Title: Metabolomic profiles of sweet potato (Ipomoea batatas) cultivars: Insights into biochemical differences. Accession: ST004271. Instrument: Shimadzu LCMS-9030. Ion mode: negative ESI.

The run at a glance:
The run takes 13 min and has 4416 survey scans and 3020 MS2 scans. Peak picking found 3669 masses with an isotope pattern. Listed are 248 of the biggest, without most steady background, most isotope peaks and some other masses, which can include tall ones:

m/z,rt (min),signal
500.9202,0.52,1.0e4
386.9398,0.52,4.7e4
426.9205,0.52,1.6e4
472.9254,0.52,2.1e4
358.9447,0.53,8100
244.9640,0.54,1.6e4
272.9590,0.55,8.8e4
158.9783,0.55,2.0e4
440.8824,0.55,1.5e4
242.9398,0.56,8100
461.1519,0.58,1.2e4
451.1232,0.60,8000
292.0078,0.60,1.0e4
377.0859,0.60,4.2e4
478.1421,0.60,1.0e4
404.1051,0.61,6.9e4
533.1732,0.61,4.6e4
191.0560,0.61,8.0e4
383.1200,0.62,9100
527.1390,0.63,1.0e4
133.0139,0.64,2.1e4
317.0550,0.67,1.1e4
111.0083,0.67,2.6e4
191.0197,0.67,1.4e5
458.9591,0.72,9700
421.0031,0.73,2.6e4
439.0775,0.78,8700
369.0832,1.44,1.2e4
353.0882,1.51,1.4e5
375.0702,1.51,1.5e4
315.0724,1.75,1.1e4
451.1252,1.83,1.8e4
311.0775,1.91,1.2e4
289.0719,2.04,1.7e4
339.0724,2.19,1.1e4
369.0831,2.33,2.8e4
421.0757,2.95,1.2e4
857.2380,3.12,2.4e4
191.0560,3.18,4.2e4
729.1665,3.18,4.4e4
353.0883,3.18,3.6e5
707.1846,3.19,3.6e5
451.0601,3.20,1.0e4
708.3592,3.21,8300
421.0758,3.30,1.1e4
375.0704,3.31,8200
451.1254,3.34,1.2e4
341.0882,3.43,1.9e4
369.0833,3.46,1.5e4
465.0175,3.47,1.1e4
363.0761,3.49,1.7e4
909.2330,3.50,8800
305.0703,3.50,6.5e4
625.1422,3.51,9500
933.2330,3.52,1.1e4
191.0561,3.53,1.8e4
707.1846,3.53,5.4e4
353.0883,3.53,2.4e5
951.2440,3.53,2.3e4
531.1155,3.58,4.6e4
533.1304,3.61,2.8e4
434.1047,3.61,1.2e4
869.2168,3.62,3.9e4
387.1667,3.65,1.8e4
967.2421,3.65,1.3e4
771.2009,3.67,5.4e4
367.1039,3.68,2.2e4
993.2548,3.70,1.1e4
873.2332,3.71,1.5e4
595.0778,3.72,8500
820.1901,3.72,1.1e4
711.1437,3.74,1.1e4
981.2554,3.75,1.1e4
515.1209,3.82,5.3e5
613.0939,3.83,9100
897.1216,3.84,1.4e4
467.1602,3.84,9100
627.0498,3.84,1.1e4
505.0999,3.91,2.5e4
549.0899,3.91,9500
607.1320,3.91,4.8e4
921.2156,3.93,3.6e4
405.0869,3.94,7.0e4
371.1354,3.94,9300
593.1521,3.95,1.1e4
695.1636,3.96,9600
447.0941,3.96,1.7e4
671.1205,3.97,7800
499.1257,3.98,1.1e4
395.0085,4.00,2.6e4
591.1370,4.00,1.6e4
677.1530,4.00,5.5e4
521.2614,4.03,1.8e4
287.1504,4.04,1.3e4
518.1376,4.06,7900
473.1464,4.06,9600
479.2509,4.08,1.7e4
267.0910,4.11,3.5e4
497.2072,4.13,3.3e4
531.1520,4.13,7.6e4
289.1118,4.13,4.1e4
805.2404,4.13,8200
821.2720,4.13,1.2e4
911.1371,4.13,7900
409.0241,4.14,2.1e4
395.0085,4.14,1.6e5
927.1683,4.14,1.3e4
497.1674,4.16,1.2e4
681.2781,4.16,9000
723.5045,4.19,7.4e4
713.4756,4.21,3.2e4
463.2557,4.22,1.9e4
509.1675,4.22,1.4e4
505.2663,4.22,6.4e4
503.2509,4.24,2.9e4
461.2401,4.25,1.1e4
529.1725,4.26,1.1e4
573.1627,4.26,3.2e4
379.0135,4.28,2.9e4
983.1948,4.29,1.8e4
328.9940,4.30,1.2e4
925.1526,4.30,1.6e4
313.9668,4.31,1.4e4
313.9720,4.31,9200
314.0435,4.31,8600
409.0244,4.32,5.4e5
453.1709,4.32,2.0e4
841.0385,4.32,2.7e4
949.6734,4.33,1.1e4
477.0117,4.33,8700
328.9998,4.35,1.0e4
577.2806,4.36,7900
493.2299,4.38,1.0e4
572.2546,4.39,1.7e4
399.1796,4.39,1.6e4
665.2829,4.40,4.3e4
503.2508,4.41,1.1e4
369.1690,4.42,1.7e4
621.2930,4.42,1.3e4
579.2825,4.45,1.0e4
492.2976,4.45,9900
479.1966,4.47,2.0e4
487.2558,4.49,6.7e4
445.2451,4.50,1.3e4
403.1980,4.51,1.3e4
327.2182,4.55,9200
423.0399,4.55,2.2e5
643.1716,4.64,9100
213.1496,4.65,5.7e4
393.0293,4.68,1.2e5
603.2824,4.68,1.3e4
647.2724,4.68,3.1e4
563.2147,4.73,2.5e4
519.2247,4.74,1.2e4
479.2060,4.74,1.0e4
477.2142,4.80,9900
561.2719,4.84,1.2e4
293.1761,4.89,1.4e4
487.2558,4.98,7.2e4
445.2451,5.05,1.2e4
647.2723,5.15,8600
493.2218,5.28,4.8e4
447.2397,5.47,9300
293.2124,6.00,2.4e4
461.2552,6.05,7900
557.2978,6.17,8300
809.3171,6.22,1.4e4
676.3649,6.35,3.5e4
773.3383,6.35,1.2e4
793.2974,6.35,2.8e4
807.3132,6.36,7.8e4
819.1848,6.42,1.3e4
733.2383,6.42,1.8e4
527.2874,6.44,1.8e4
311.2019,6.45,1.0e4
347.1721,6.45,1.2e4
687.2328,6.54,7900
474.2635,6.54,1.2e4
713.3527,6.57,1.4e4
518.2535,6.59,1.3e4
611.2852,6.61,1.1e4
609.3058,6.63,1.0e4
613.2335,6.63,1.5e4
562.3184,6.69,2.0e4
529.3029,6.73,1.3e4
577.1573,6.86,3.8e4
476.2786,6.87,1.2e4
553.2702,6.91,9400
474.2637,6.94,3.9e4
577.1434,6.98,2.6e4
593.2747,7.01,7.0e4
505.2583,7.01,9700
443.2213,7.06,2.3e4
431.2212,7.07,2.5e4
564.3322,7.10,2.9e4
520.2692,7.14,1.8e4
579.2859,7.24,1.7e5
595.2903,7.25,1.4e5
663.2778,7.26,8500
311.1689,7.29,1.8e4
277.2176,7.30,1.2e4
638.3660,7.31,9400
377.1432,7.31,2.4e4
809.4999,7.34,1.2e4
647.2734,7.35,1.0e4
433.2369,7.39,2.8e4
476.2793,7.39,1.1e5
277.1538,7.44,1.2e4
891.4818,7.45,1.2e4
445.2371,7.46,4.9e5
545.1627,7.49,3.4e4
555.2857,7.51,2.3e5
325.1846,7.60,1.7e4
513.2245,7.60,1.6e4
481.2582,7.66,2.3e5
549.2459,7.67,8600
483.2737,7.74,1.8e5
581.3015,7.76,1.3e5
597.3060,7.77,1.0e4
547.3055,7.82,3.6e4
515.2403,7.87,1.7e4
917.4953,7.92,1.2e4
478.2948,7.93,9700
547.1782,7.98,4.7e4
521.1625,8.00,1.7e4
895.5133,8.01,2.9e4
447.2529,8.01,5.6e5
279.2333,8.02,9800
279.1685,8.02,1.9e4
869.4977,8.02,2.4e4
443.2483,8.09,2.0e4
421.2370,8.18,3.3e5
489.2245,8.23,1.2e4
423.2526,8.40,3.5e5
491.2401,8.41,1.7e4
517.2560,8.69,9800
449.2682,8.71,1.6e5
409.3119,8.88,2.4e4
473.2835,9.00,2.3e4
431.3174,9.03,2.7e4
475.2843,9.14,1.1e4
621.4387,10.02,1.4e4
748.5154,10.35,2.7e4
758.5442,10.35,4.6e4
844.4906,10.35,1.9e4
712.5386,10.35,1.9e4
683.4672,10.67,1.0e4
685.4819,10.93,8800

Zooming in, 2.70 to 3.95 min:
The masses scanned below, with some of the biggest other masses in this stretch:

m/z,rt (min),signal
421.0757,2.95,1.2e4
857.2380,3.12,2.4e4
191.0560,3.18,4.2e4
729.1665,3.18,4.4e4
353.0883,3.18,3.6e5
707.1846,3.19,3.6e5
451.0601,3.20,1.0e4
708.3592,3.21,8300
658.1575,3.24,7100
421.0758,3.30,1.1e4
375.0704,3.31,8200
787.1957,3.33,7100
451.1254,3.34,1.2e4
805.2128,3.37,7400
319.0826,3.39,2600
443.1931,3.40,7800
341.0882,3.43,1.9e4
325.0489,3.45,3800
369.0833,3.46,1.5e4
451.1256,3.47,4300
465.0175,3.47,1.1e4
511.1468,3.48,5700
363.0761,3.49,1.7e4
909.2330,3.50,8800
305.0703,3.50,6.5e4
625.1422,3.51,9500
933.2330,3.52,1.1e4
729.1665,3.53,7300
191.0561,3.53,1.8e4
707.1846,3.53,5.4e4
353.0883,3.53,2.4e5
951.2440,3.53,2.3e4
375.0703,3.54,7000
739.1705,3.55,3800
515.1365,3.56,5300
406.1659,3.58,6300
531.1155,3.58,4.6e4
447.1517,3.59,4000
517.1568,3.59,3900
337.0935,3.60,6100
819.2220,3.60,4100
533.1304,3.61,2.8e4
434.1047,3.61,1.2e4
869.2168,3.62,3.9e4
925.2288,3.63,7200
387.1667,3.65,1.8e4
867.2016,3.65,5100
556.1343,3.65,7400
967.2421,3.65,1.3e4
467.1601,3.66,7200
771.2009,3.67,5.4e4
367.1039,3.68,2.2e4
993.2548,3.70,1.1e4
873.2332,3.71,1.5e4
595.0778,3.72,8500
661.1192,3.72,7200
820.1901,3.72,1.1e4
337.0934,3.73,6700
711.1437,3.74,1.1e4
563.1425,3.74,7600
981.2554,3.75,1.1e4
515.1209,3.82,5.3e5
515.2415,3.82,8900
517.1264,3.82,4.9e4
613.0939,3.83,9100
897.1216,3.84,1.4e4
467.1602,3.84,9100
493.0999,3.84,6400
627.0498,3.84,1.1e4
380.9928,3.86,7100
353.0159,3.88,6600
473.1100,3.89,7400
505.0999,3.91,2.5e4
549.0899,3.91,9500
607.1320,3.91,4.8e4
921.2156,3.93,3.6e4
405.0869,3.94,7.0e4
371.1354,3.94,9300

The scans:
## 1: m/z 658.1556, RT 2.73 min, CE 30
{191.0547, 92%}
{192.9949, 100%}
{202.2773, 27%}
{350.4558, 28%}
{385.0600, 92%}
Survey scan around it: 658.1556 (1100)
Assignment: Best ion formula, uncertain: C26H32N3O15S-. (p = 0.66).
Chance of each structure for C26H33N3O15S [M-H]-: NC(CCC(=O)NC(CSc1cc(C=CC(=O)OC2CC(O)(C(=O)O)CC(O)C2O)cc(O)c1O)C(=O)NCC(=O)O)C(=O)O (in silico), p=10%; NC(CCC(=O)NC(CSc1c(C=CC(=O)OC2CC(O)(C(=O)O)CC(O)C2O)ccc(O)c1O)C(=O)NCC(=O)O)C(=O)O (in silico), p=6%; not listed, p=84%

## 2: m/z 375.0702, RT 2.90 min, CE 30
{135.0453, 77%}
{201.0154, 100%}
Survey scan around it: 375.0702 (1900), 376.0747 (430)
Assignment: Best ion formula, uncertain: C16H16NaO9-. This ion alone may not settle the call.

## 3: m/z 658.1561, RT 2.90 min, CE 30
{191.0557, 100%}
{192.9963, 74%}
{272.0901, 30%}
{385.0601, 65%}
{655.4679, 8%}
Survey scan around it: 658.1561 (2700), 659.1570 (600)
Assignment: Assigned product ions: 192.9963 C9H5O3S-, 191.0557 C7H11O6-. Best ion formula, uncertain: C26H32N3O15S-. (p = 0.66)

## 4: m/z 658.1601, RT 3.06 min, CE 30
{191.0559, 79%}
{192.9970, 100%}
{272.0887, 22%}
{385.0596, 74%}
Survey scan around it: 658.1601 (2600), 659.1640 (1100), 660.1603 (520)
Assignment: Assigned product ions: 385.0596 C16H17O9S-, 272.0887 C10H14N3O6-, 192.9970 C9H5O3S-, 191.0559 C7H11O6-. Best ion formula, uncertain: C26H32N3O15S-. (p = 0.66).
Chance of each structure for C26H33N3O15S [M-H]-: NC(CCC(=O)NC(CSc1cc(C=CC(=O)OC2CC(O)(C(=O)O)CC(O)C2O)cc(O)c1O)C(=O)NCC(=O)O)C(=O)O (in silico), p=10%; NC(CCC(=O)NC(CSc1c(C=CC(=O)OC2CC(O)(C(=O)O)CC(O)C2O)ccc(O)c1O)C(=O)NCC(=O)O)C(=O)O (in silico), p=6%; not listed, p=84%

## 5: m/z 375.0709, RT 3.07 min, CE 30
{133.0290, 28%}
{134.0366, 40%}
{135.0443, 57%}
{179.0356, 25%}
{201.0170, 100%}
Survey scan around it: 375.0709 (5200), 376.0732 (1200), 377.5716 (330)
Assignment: [M+Na-2H]- of C16H18O9, probably Chlorogenic Acid, O=C(C=Cc1ccc(O)c(O)c1)OC1CC(O)(C(=O)O)CC(O)C1O. (p = 0.79) Class: Cinnamic acids and derivatives. This ion alone may not settle the call.

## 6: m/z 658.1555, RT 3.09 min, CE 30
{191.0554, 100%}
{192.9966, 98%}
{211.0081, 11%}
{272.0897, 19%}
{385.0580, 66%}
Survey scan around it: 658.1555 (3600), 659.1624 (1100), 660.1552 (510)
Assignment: Best ion formula, uncertain: C26H32N3O15S-. (p = 0.66).
Chance of each structure for C26H33N3O15S [M-H]-: NC(CCC(=O)NC(CSc1cc(C=CC(=O)OC2CC(O)(C(=O)O)CC(O)C2O)cc(O)c1O)C(=O)NCC(=O)O)C(=O)O (in silico), p=10%; NC(CCC(=O)NC(CSc1c(C=CC(=O)OC2CC(O)(C(=O)O)CC(O)C2O)ccc(O)c1O)C(=O)NCC(=O)O)C(=O)O (in silico), p=6%; not listed, p=84%

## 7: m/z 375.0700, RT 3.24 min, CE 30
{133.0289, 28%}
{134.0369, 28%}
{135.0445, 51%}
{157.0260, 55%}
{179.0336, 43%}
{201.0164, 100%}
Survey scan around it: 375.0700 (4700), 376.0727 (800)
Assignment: [M+Na-2H]- of C16H18O9, probably Chlorogenic Acid, O=C(C=Cc1ccc(O)c(O)c1)OC1CC(O)(C(=O)O)CC(O)C1O. (p = 0.80) Class: Cinnamic acids and derivatives. This ion alone may not settle the call.

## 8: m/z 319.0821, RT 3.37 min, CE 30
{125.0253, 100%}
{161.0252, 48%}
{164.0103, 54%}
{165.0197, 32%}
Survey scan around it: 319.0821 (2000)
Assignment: C16H15O7-; most likely C16H16O7 as [M-H]-. No structure assigned. A better scan would help confirm this. (p = 0.88).
Chance of each structure for C16H16O7 [M-H]-: COC1(O)Cc2c(O)cc(O)cc2OC1c1ccc(O)c(O)c1, p=15%; COC1(c2ccc(O)c(O)c2)Oc2cc(O)cc(O)c2CC1O, p=14%; COC1(O)c2ccc(O)cc2OC(c2ccc(O)c(O)c2)C1O, p=3%; not listed, p=68%

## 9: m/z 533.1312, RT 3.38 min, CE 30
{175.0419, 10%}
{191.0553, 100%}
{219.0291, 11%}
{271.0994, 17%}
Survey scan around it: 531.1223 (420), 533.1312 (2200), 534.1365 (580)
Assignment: Assigned product ions: 219.0291 C11H7O5-, 191.0553 C7H11O6-. Best ion formula, uncertain: C25H25O13-. (p = 0.78)

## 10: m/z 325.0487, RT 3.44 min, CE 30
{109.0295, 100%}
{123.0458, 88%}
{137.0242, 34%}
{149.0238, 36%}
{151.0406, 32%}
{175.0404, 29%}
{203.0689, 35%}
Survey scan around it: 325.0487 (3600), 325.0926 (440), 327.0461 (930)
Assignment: Assigned product ions: 149.0238 C8H5O3-, 123.0458 C7H7O2-, 109.0295 C6H5O2-. C15H14ClO6-; most likely C15H14O6 as [M+Cl]-. No structure assigned. (p = 0.92).
Chance of each structure for C15H14O6 [M+Cl]-: Fisetinidol-4beta-ol, Oc1ccc2c(c1)OC(c1ccc(O)c(O)c1)C(O)C2O, p=10%; epicatechin, Oc1cc(O)c2c(c1)OC(c1ccc(O)c(O)c1)C(O)C2, p=6%; not listed, p=84%

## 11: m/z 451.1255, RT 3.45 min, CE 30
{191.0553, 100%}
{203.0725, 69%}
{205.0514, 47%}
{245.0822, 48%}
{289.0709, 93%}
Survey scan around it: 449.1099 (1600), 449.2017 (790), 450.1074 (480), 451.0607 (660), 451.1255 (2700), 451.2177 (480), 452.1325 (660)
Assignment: Fragments: 289.0709 C15H13O6-, 245.0822 C14H13O4-, 191.0553 C7H11O6-. C21H23O11-; most likely C21H24O11 as [M-H]-. No structure assigned. (p = 0.89).
Chance of each structure for C21H24O11 [M-H]-: Catechin 7-O-glucopyranoside, OCC1OC(Oc2cc(O)c3c(c2)OC(c2ccc(O)c(O)c2)C(O)C3)C(O)C(O)C1O, p=12%; OCC1OC(Oc2cc(O)c3c(c2)OC(c2cc(O)cc(O)c2)C(O)C3)C(O)C(O)C1O, p=7%; Catechin-5-O-glucoside, OCC1OC(Oc2cc(O)cc3c2CC(O)C(c2ccc(O)c(O)c2)O3)C(O)C(O)C1O, p=5%; Catechin 3'-glucoside, OCC1OC(Oc2cc(C3Oc4cc(O)cc(O)c4CC3O)ccc2O)C(O)C(O)C1O, p=4%; not listed, p=72%

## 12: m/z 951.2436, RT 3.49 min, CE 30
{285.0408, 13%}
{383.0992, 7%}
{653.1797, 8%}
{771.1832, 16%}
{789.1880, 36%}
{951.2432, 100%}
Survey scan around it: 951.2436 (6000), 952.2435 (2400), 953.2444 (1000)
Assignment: Best ion formula, uncertain: C42H47O25-. (p = 0.62)

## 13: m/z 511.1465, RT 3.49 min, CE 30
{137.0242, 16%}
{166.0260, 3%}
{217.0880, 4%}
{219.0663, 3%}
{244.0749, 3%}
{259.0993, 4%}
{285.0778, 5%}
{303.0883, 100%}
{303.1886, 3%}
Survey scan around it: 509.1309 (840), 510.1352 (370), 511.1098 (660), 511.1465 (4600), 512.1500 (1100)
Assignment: Ion formula C23H27O13-; adduct and structure open. (p = 1.00) Class: Flavonoids.

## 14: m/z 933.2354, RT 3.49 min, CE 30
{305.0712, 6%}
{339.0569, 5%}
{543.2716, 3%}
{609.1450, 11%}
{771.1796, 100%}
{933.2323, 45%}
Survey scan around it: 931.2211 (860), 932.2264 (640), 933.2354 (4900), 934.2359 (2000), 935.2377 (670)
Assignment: Best ion formula, uncertain: C42H45O24-. (p = 0.51)

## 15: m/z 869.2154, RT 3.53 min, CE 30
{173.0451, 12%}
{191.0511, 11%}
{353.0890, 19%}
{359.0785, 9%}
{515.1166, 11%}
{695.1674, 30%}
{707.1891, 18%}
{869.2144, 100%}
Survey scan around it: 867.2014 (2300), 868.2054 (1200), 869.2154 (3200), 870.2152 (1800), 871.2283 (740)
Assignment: C41H41O21-; most likely C41H42O21 as [M-H]-. No structure assigned.

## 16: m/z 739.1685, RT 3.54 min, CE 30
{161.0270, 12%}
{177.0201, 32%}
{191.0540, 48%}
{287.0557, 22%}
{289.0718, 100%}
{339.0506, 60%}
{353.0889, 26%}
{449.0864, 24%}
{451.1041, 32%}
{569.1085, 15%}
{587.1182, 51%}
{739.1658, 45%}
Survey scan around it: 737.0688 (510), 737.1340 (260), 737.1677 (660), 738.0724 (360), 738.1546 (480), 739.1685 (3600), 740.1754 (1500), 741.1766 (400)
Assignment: Assigned product ions: 587.1182 C31H23O12-, 451.1041 C24H19O9-, 449.0864 C24H17O9-, 353.0889 C16H17O9-, 339.0506 C18H11O7-, 289.0718 C15H13O6-. C39H31O15-; most likely C39H32O15 as [M-H]-. No structure assigned. (p = 0.80).
Chance of each structure for C39H32O15 [M-H]-: cinchonain IIa, O=C1CC(c2ccc(O)c(O)c2)c2c(cc(O)c3c2OC(c2ccc(O)c(O)c2)C(O)C3c2c(O)cc(O)c3c2OC(c2ccc(O)c(O)c2)C(O)C3)O1, p=46%; O=C(C=Cc1ccc(O)c(O)c1)OC1Cc2c(O)cc(O)c(C3c4c(O)cc(O)cc4OC(c4ccc(O)c(O)c4)C3O)c2OC1c1ccc(O)c(O)c1 (in silico), p=3%; not listed, p=51%

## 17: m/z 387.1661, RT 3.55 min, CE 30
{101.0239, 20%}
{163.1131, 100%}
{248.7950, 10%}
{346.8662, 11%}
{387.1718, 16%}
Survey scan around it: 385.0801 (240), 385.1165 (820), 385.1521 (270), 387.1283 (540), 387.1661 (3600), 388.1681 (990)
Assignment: Peaks explained: 163.1131 C11H15O-, 101.0239 C4H5O3-. [M-H]- of C18H28O9; probably 12:4+3O fatty acyl hexoside, O=C(O)CC1CCC(=O)C1CC=CCCOC1OC(CO)C(O)C(O)C1O or a near isomer. (p = 0.75). Class: Fatty Acyls.
Chance of each structure for C18H28O9 [M-H]-: 12:4+3O fatty acyl hexoside, O=C(O)CC1CCC(=O)C1CC=CCCOC1OC(CO)C(O)C(O)C1O, p=43%; CC(C=CCC1C(=O)CCC1CC(=O)O)OC1(O)C(CO)OCC(O)C1O, p=4%; O=C(O)CC1CCC(=O)C1CC=CCCOC1(O)C(CO)OCC(O)C1O, p=3%; not listed, p=50%

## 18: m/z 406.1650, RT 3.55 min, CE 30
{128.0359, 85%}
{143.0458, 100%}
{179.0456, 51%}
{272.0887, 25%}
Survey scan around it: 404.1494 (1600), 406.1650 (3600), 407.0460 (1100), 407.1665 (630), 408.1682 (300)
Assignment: [M-H]- of C16H29N3O7S; a weak lead is CCCCCC(O)SCC(NC(=O)CCC(N)C(=O)O)C(=O)NCC(=O)O or something close to it. (p = 0.51) Class: Carboxylic acids and derivatives.

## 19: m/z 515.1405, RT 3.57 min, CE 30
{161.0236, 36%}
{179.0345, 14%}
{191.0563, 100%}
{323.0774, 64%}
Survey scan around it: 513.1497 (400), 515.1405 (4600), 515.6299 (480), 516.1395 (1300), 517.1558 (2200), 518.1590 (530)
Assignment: Best ion formula, uncertain: C22H27O14-. (p = 0.79)

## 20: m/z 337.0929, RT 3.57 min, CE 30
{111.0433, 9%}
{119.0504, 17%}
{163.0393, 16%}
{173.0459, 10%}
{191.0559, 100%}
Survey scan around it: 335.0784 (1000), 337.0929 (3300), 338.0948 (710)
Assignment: Tentatively O=C(C=Cc1ccc(O)cc1)OC1CC(O)(C(=O)O)CC(O)C1O (C16H18O8, [M-H]-). (p = 0.58). Class: Organooxygen compounds.
Chance of each structure for C16H18O8 [M-H]-: O=C(C=Cc1ccc(O)cc1)OC1CC(O)(C(=O)O)CC(O)C1O, p=58%; O=C(C=Cc1ccc(O)cc1)OC1(C(=O)O)CC(O)C(O)C(O)C1, p=8%; 4-P-Coumaroylquinic acid, O=C(C=Cc1ccc(O)cc1)OC1C(O)CC(O)(C(=O)O)CC1O, p=3%; not listed, p=31%

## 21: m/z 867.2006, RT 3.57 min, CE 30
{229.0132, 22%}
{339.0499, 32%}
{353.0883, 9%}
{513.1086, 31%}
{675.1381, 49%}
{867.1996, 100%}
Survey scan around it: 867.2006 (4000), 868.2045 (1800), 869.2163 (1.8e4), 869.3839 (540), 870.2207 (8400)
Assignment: Assigned ions: 675.1381 C27H31O20-, 339.0499 C18H11O7-. Best ion formula, uncertain: C41H39O21-. (p = 0.60)

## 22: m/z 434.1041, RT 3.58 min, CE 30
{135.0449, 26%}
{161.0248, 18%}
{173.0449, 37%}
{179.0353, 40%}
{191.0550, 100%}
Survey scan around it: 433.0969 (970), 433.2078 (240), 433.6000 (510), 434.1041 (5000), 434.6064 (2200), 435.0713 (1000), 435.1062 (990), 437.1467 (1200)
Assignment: Reads as multiply charged ion. This ion alone may not settle the call. (p = 0.90)

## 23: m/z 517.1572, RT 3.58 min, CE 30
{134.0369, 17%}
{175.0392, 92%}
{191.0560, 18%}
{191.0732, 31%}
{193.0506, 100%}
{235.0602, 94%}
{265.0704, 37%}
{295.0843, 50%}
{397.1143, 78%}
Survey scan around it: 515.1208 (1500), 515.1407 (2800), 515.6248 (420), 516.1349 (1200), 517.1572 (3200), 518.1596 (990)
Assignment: [M-H]- of C22H30O14; a weak lead is COc1cc(C=CC(=O)OCC2OC(OCC3OC(O)C(O)C(O)C3O)C(O)C(O)C2O)ccc1O or something close to it. (p = 0.67) Class: Cinnamic acids and derivatives.

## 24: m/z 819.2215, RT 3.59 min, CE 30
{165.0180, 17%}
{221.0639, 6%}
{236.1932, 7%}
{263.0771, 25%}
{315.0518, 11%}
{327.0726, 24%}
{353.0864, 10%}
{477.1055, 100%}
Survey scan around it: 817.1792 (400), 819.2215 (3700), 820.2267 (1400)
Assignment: Peaks explained: 327.0726 C14H15O9-, 263.0771 C10H15O8-. Best ion formula, uncertain: C34H43O23-.

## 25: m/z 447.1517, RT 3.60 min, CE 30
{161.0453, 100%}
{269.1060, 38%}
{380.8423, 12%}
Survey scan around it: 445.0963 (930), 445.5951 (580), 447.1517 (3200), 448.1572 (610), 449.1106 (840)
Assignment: Best ion formula, uncertain: C19H27O12-. (p = 0.80)

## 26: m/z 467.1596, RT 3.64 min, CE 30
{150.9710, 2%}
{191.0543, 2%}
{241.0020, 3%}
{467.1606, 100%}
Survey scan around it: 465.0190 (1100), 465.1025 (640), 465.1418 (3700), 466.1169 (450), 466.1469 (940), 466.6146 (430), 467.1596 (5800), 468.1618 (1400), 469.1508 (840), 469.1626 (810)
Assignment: C19H31O11S-; most likely C19H32O11S as [M-H]-. No structure assigned. A better scan would help confirm this. (p = 0.72).
Chance of each structure for C19H32O11S [M-H]-: CC(C=CC1(O)C(C)CC(=O)CC1(C)C)OC1OC(CO)C(O)C(OS(=O)(=O)O)C1O, p=15%; CC(O)C=CC12OC1(C)CC(OC1OC(COS(=O)(=O)O)C(O)C(O)C1O)CC2(C)C (in silico), p=3%; not listed, p=82%

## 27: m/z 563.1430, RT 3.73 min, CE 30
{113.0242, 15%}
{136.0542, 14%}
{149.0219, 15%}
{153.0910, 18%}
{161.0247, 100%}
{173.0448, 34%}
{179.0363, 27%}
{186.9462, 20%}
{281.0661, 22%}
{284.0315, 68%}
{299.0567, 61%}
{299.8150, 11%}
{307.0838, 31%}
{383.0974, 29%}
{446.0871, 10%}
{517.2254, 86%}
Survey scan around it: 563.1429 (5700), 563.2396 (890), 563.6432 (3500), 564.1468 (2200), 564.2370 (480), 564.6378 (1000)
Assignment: Reads as multiply charged ion. This ion alone may not settle the call. (p = 0.90)

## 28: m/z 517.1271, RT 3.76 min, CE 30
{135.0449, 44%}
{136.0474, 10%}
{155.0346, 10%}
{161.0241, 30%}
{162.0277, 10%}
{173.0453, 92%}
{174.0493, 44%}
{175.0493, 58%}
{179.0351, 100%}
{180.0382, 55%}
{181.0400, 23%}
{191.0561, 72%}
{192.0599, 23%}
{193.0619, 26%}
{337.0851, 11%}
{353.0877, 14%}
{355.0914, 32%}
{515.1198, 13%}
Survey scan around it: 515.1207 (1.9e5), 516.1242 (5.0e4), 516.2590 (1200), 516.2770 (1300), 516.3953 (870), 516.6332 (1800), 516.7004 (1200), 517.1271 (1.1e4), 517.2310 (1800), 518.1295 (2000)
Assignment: Isochlorogenic acid A, O=C(C=Cc1ccc(O)c(O)c1)OC1CC(O)(C(=O)O)CC(OC(=O)C=Cc2ccc(O)c(O)c2)C1O or a close isomer (C25H24O12, [M-H]-). The selected precursor is its M+2 isotope peak. (p = 0.92)

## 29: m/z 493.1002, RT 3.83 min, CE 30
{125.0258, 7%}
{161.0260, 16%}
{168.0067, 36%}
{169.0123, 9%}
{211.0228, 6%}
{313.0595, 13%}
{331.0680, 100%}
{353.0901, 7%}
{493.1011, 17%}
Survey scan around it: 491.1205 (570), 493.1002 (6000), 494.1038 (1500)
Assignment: [M-H]- of C22H22O13; a weak lead is O=C(C=Cc1ccc(O)c(O)c1)OC1OC(CO)C(OC(=O)c2cc(O)c(O)c(O)c2)C(O)C1O or something close to it. A better scan would help confirm this. (p = 0.51)

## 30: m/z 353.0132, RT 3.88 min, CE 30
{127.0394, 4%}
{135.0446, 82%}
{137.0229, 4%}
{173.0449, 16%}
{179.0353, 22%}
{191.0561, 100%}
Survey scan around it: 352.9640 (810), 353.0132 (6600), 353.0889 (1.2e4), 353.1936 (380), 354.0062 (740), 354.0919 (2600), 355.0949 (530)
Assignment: Tentative formulas, best first: C10H13N2O8S2- 0.13. The spectrum may be mixed.

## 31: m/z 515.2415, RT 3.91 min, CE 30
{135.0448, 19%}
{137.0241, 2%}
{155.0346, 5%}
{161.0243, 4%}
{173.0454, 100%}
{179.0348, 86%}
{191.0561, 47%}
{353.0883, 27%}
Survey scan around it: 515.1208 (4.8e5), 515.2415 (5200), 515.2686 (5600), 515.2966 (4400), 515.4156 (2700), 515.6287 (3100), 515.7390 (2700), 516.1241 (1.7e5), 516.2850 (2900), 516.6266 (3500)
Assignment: Tentative formulas, best first: C27H35N2O8- 0.65; C25H40O9P- 0.32. The first would be C27H36N2O8 as [M-H]-. The spectrum may be mixed.

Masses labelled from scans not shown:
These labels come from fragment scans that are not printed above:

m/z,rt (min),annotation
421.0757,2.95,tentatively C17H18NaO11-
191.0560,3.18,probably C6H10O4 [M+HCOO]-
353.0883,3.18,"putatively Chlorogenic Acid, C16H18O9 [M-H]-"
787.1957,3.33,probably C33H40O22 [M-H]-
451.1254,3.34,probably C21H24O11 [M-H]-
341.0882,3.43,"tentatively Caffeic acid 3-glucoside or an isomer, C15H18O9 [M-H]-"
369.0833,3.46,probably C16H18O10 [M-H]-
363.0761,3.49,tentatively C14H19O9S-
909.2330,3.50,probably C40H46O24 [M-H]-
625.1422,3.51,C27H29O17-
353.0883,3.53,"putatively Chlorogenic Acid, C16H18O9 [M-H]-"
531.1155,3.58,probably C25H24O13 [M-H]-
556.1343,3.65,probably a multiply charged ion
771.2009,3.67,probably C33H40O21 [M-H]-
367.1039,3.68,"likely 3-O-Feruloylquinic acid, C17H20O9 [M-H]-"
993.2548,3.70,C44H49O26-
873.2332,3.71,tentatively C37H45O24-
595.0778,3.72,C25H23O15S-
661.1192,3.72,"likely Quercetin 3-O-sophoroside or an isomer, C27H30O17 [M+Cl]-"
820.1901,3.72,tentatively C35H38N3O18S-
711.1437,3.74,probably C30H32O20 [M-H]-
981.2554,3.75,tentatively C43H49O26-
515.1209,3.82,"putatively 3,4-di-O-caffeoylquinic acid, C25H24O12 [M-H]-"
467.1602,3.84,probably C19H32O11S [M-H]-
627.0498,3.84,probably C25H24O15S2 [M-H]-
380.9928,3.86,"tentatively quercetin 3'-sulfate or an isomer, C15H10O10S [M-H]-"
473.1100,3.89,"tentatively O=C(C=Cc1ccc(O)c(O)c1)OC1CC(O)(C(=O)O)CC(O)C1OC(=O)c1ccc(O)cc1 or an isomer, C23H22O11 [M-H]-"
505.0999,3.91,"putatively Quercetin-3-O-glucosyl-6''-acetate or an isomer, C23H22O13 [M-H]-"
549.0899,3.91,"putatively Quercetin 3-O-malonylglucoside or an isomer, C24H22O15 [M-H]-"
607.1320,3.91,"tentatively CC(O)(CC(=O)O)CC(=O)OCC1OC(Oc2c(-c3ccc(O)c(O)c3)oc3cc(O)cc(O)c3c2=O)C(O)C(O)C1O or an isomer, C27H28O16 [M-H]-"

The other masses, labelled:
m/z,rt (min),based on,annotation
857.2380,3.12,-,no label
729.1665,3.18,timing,probably [2M+Na-2H]- of the molecule that gives 353.0883 (putatively Chlorogenic Acid)
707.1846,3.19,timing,probably [2M-H]- of the molecule that gives 353.0883 (putatively Chlorogenic Acid)
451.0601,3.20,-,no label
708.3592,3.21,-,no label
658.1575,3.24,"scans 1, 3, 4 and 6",tentatively C26H32N3O15S-
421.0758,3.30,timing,probably [M-H+HCOONa]- of the molecule that gives 375.0704 (likely Chlorogenic Acid)
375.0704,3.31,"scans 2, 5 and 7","likely Chlorogenic Acid, C16H18O9 [M+Na-2H]-"
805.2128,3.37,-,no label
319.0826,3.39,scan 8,probably C16H16O7 [M-H]-
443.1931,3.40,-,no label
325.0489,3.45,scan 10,probably C15H14O6 [M+Cl]-
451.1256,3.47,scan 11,probably C21H24O11 [M-H]-
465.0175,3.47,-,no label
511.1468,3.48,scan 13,C23H27O13-
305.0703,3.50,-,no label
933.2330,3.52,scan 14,tentatively C42H45O24-
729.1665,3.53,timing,probably [2M+Na-2H]- of the molecule that gives 353.0883 (putatively Chlorogenic Acid)
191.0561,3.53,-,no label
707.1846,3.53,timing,probably [2M-H]- of the molecule that gives 353.0883 (putatively Chlorogenic Acid)
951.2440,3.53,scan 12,tentatively C42H47O25-
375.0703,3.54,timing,probably [M+Na-2H]- of the molecule that gives 353.0883 (putatively Chlorogenic Acid)
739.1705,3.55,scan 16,probably C39H32O15 [M-H]-
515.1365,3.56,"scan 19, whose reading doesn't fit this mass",no label
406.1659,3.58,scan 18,"tentatively CCCCCC(O)SCC(NC(=O)CCC(N)C(=O)O)C(=O)NCC(=O)O or an isomer, C16H29N3O7S [M-H]-"
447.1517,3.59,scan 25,tentatively C19H27O12-
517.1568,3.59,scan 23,"tentatively COc1cc(C=CC(=O)OCC2OC(OCC3OC(O)C(O)C(O)C3O)C(O)C(O)C2O)ccc1O or an isomer, C22H30O14 [M-H]-"
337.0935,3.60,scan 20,"tentatively O=C(C=Cc1ccc(O)cc1)OC1CC(O)(C(=O)O)CC(O)C1O, C16H18O8 [M-H]-"
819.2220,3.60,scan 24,tentatively C34H43O23-
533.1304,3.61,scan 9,tentatively C25H25O13-
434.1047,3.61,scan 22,probably a multiply charged ion
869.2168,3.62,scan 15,probably C41H42O21 [M-H]-
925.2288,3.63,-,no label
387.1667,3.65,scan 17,"likely 12:4+3O fatty acyl hexoside or an isomer, C18H28O9 [M-H]-"
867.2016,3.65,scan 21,tentatively C41H39O21-
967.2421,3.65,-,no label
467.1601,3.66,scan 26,probably C19H32O11S [M-H]-
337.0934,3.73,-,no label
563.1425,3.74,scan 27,probably a multiply charged ion
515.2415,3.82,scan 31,no label
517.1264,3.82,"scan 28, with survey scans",probably an isotope peak of 515.1209
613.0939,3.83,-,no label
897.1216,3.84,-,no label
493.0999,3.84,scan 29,"tentatively O=C(C=Cc1ccc(O)c(O)c1)OC1OC(CO)C(OC(=O)c2cc(O)c(O)c(O)c2)C(O)C1O or an isomer, C22H22O13 [M-H]-"
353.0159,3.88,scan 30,no label
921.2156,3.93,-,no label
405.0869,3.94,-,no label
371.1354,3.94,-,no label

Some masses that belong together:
- At 3.18 min, 3 masses probably come from one molecule, putatively Chlorogenic Acid (C16H18O9): 353.0883 [M-H]-, 707.1846 [2M-H]- and 729.1665 [2M+Na-2H]-.
- At 3.31 min, 2 masses probably come from one molecule, likely Chlorogenic Acid (C16H18O9): 375.0704 [M+Na-2H]- and 421.0758 [M-H+HCOONa]-.
- At 3.53 min, 4 masses probably come from one molecule, putatively Chlorogenic Acid (C16H18O9): 353.0883 [M-H]-, 375.0703 [M+Na-2H]-, 707.1846 [2M-H]- and 729.1665 [2M+Na-2H]-.